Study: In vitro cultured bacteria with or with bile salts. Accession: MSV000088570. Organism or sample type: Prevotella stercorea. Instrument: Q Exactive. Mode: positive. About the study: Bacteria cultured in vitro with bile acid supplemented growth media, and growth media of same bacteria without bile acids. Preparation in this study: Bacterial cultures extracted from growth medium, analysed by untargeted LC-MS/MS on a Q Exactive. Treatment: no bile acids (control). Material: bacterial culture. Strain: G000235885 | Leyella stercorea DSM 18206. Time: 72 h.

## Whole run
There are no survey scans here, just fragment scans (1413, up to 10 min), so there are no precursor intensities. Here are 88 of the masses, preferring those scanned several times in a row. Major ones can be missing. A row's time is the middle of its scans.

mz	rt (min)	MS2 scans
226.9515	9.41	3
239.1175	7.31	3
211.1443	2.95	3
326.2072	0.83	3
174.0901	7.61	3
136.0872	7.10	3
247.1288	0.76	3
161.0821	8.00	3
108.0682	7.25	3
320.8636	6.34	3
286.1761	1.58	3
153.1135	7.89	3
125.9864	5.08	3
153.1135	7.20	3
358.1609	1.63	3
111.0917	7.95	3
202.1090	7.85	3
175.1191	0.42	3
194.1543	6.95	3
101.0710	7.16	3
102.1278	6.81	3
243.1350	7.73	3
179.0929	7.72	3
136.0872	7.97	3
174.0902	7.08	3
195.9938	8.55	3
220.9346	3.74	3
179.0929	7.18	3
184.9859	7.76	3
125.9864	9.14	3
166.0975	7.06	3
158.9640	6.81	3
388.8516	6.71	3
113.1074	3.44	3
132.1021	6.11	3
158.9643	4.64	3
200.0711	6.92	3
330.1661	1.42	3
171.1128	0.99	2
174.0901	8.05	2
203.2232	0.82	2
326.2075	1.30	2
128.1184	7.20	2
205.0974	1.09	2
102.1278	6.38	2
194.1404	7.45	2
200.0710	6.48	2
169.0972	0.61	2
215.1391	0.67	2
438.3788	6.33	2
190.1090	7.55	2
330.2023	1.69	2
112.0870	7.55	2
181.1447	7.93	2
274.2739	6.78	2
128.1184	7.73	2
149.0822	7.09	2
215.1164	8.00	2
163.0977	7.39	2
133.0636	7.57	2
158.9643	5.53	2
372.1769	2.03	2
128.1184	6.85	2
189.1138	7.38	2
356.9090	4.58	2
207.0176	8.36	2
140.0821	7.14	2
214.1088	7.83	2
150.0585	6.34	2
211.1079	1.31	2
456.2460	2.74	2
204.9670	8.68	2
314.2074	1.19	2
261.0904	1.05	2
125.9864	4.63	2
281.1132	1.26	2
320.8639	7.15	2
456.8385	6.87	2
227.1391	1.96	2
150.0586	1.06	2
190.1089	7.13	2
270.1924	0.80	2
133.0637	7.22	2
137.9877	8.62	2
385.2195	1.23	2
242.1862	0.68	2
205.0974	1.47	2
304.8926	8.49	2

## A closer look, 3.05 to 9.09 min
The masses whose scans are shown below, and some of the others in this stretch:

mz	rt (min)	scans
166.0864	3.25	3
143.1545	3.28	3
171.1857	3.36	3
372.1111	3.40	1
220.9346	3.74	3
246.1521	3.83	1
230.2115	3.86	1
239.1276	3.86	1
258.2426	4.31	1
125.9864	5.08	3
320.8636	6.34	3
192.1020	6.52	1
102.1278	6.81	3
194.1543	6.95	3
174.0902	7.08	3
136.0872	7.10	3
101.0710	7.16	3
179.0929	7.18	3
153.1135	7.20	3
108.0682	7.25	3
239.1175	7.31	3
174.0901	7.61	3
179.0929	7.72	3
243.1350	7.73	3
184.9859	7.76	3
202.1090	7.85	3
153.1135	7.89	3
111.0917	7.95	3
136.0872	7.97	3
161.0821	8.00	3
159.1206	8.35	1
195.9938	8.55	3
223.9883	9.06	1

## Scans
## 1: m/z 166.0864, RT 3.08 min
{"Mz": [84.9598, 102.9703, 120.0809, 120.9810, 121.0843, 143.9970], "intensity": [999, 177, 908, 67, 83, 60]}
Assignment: [M+H]+ of C9H11NO2; best candidate, uncertain: Phenylalanine, NC(Cc1ccccc1)C(=O)O. Much of the strong signal is not assigned to this ion.

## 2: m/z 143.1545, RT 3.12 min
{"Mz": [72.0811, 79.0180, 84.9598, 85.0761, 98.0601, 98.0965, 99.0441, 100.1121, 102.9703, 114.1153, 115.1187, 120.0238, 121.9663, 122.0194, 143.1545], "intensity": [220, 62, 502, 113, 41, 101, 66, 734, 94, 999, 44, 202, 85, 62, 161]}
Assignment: Likely formula C8H18N2 ([M+H]+, ion C8H19N2+). (p = 0.74).
Fragment ions:
72.0811 = C4H10N+ (loss of C4H9N)
85.0761 = C4H9N2+ (loss of C4H10)
98.0965 = C6H12N+ (loss of C2H7N)
100.1121 = C6H14N+ (loss of C2H5N)
143.1545 = precursor

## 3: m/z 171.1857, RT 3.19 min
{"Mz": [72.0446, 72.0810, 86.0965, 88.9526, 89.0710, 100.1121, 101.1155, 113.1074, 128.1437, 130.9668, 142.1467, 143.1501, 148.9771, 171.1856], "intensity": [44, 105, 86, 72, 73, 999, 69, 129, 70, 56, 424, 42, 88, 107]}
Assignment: Likely formula C10H22N2 ([M+H]+, ion C10H23N2+). (p = 0.89).
Possible structures for C10H22N2 [M+H]+ (probability):
N,N,N',N'-tetraethylethene-1,2-diamine, CCN(C=CN(CC)CC)CC: 0.17
not listed: 0.83
Fragment ions:
72.0810 = C4H10N+ (loss of C6H13N)
86.0965 = C5H12N+ (loss of C5H11N)
100.1121 = C6H14N+ (loss of C4H9N)
113.1074 = C6H13N2+ (loss of C4H10)
128.1437 = C8H18N+ (loss of C2H5N)
171.1856 = precursor

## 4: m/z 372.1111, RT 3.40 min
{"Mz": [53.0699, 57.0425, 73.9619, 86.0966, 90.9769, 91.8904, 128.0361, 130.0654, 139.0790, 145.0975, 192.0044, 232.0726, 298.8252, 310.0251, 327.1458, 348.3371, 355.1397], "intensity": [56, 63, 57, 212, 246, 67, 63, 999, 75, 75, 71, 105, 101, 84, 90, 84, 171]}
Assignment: Tentative composition C19H19ClN3O3+. (p = 0.61).
Fragment ions:
86.0966 = C5H12N+
130.0654 = C9H8N+
145.0975 = C6H13N2O2+
232.0726 = C11H10N3O3+ (loss of C8H9Cl)

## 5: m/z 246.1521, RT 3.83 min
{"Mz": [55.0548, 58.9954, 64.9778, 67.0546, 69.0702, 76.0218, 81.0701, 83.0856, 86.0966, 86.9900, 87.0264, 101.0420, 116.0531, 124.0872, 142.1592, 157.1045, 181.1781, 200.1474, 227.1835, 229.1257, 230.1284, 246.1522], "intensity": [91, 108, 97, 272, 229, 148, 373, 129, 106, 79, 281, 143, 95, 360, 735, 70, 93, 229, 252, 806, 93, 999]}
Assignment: [M+H]+ of C12H23NO2S; best candidate, uncertain: 2-octyl-1,3-thiazolidine-4-carboxylic acid, CCCCCCCCC1NC(C(=O)O)CS1. (p = 0.65). Class: Carboxylic acids and derivatives.
Possible structures for C12H23NO2S [M+H]+ (probability):
2-octyl-1,3-thiazolidine-4-carboxylic acid, CCCCCCCCC1NC(C(=O)O)CS1: 0.65
2-heptyl-2-methyl-1,3-thiazolidine-4-carboxylic acid, CCCCCCCC1(C)NC(C(=O)O)CS1: 0.03
not listed: 0.32
Fragment ions:
55.0548 = C4H7+ (loss of C8H17NO2S)
58.9954 = C2H3S+ (loss of C10H21NO2)
67.0546 = C5H7+ (loss of C7H17NO2S)
69.0702 = C5H9+ (loss of C7H15NO2S)
76.0218 = C2H6NS+ (loss of C10H18O2)
81.0701 = C6H9+ (loss of C6H15NO2S)
83.0856 = C6H11+ (loss of C6H13NO2S)
86.0966 = C5H12N+ (loss of C7H12O2S)
86.9900 = C3H3OS+ (loss of C9H21NO)
87.0264 = C4H7S+ (loss of C8H17NO2)
101.0420 = C5H9S+ (loss of C7H15NO2)
116.0531 = C5H10NS+ (loss of C7H14O2)
142.1592 = C9H20N+ (loss of C3H4O2S)
157.1045 = C9H17S+ (loss of C3H7NO2)
200.1474 = C11H22NS+ (loss of CH2O2)
229.1257 = C12H21O2S+ (loss of NH3)
246.1522 = precursor

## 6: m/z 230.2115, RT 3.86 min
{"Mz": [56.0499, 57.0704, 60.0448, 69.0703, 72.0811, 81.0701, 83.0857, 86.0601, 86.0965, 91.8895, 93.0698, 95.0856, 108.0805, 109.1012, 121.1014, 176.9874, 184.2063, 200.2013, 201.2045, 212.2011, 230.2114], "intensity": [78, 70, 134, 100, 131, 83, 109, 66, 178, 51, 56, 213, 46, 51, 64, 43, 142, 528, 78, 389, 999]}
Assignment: Likely formula C13H27NO2 ([M+H]+, ion C13H28NO2+). (p = 0.82).
Possible structures for C13H27NO2 [M+H]+ (probability):
CCCCCCCCCCC(=O)C(N)CO (in silico): 0.14
not listed: 0.86
Fragment ions:
56.0499 = C3H6N+ (loss of C10H22O2)
57.0704 = C4H9+ (loss of C9H19NO2)
60.0448 = C2H6NO+ (loss of C11H22O)
69.0703 = C5H9+ (loss of C8H19NO2)
72.0811 = C4H10N+ (loss of C9H18O2)
81.0701 = C6H9+
83.0857 = C6H11+ (loss of C7H17NO2)
86.0601 = C4H8NO+ (loss of C9H20O)
86.0965 = C5H12N+ (loss of C8H16O2)
93.0698 = C7H9+
95.0856 = C7H11+
108.0805 = C7H10N+
109.1012 = C8H13+
121.1014 = C9H13+
184.2063 = C12H26N+ (loss of CH2O2)
200.2013 = C12H26NO+ (loss of CH2O)
212.2011 = C13H26NO+ (loss of H2O)
230.2114 = precursor

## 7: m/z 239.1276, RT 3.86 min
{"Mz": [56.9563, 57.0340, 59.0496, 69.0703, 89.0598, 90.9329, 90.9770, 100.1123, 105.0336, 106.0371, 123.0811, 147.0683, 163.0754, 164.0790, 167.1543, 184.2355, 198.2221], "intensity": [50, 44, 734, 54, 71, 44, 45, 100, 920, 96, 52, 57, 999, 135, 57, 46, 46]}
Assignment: Likely formula C13H18O4 ([M+H]+, ion C13H19O4+). (p = 0.98). Class: Benzene and substituted derivatives.
Possible structures for C13H18O4 [M+H]+ (probability):
1-(1-hydroxypropan-2-yloxy)propan-2-yl benzoate, CC(CO)OCC(C)OC(=O)c1ccccc1: 0.05
3-(3-hydroxypropoxy)propyl benzoate, O=C(OCCCOCCCO)c1ccccc1: 0.04
1-(2-hydroxypropoxy)propan-2-yl benzoate, CC(O)COCC(C)OC(=O)c1ccccc1: 0.03
not listed: 0.88
Fragment ions:
57.0340 = C3H5O+ (loss of C10H14O3)
59.0496 = C3H7O+ (loss of C10H12O3)
69.0703 = C5H9+ (loss of C8H10O4)
89.0598 = C4H9O2+ (loss of C9H10O2)
105.0336 = C7H5O+ (loss of C6H14O3)
123.0811 = C8H11O+ (loss of C5H8O3)
163.0754 = C10H11O2+ (loss of C3H8O2)

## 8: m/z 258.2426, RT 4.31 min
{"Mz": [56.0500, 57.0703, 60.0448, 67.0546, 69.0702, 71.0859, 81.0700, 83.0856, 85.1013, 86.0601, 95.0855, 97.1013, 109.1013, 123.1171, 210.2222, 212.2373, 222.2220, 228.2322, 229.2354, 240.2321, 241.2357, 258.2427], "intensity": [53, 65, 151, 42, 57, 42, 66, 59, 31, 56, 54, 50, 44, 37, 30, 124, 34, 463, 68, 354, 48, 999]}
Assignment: The ion is C15H32NO2+. (p = 1.00).
Fragment ions:
56.0500 = C3H6N+
57.0703 = C4H9+
60.0448 = C2H6NO+ (loss of C13H26O)
67.0546 = C5H7+
69.0702 = C5H9+ (loss of C10H23NO2)
71.0859 = C5H11+ (loss of C10H21NO2)
81.0700 = C6H9+
83.0856 = C6H11+ (loss of C9H21NO2)
85.1013 = C6H13+ (loss of C9H19NO2)
86.0601 = C4H8NO+ (loss of C11H24O)
95.0855 = C7H11+
97.1013 = C7H13+ (loss of C8H19NO2)
109.1013 = C8H13+
123.1171 = C9H15+
210.2222 = C14H28N+ (loss of CH4O2)
212.2373 = C14H30N+ (loss of CH2O2)
222.2220 = C15H28N+ (loss of 2 H2O)
228.2322 = C14H30NO+ (loss of CH2O)
240.2321 = C15H30NO+ (loss of H2O)
258.2427 = precursor

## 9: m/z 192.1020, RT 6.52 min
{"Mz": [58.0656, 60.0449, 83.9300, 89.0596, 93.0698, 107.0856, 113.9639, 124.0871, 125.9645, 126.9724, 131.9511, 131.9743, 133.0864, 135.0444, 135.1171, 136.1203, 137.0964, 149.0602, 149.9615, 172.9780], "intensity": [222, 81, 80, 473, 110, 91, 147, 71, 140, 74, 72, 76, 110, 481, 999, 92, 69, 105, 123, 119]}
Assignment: Low-mass fragments fit 137.0964 C9H13O+, 124.0871 C6H10N3+, 107.0856 C8H11+, 93.0698 C7H9+, 60.0449 C2H6NO+, 58.0656 C3H8N+. Formula: undetermined. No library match.

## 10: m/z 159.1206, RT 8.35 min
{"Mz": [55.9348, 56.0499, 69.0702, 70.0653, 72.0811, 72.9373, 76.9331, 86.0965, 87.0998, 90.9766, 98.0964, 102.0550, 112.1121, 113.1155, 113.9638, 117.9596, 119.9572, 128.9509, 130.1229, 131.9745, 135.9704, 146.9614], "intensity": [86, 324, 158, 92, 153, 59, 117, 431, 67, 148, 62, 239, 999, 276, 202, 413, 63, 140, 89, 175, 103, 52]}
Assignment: Likely formula C8H15NO2 ([M+H]+, ion C8H16NO2+). (p = 0.81) Class: Carboxylic acids and derivatives. What was isolated is the M+1 isotope of that ion.

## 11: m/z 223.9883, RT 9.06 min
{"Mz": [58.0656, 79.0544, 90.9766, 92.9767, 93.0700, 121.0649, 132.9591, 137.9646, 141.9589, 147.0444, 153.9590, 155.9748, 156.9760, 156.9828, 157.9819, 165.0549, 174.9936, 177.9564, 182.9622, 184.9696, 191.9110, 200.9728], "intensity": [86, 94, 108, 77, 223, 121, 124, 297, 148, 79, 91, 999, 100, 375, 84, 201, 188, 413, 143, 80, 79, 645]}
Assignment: Likely inorganic or metal-containing ion. (p = 0.80)

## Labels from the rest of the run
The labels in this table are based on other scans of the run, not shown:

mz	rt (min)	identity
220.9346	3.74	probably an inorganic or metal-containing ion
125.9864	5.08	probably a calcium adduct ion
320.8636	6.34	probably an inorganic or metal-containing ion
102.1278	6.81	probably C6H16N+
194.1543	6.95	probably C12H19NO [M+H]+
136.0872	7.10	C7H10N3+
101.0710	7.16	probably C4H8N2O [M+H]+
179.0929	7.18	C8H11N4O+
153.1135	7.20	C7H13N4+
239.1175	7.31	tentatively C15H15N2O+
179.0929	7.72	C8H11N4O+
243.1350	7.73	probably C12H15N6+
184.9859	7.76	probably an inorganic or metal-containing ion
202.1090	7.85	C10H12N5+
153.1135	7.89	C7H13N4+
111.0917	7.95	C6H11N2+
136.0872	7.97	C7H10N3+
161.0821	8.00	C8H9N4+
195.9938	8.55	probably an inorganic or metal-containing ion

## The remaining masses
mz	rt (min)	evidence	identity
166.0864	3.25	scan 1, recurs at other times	tentatively Phenylalanine, C9H11NO2 [M+H]+ (the spectrum may be mixed) (perhaps background, or a peak's tail)
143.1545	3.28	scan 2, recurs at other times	probably C8H18N2 [M+H]+ (perhaps background, or a peak's tail)
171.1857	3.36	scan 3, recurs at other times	probably C10H22N2 [M+H]+ (perhaps background, or a peak's tail)
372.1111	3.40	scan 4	tentatively C19H19ClN3O3+
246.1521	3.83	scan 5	tentatively 2-octyl-1,3-thiazolidine-4-carboxylic acid, C12H23NO2S [M+H]+
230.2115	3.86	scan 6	probably C13H27NO2 [M+H]+
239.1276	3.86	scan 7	probably C13H18O4 [M+H]+
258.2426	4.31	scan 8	C15H32NO2+
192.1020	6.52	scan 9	no label
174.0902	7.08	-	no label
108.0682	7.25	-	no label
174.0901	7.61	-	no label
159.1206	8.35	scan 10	perhaps an isotope peak of C8H16NO2+
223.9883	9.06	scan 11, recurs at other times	probably an inorganic or metal-containing ion (perhaps background, or a peak's tail)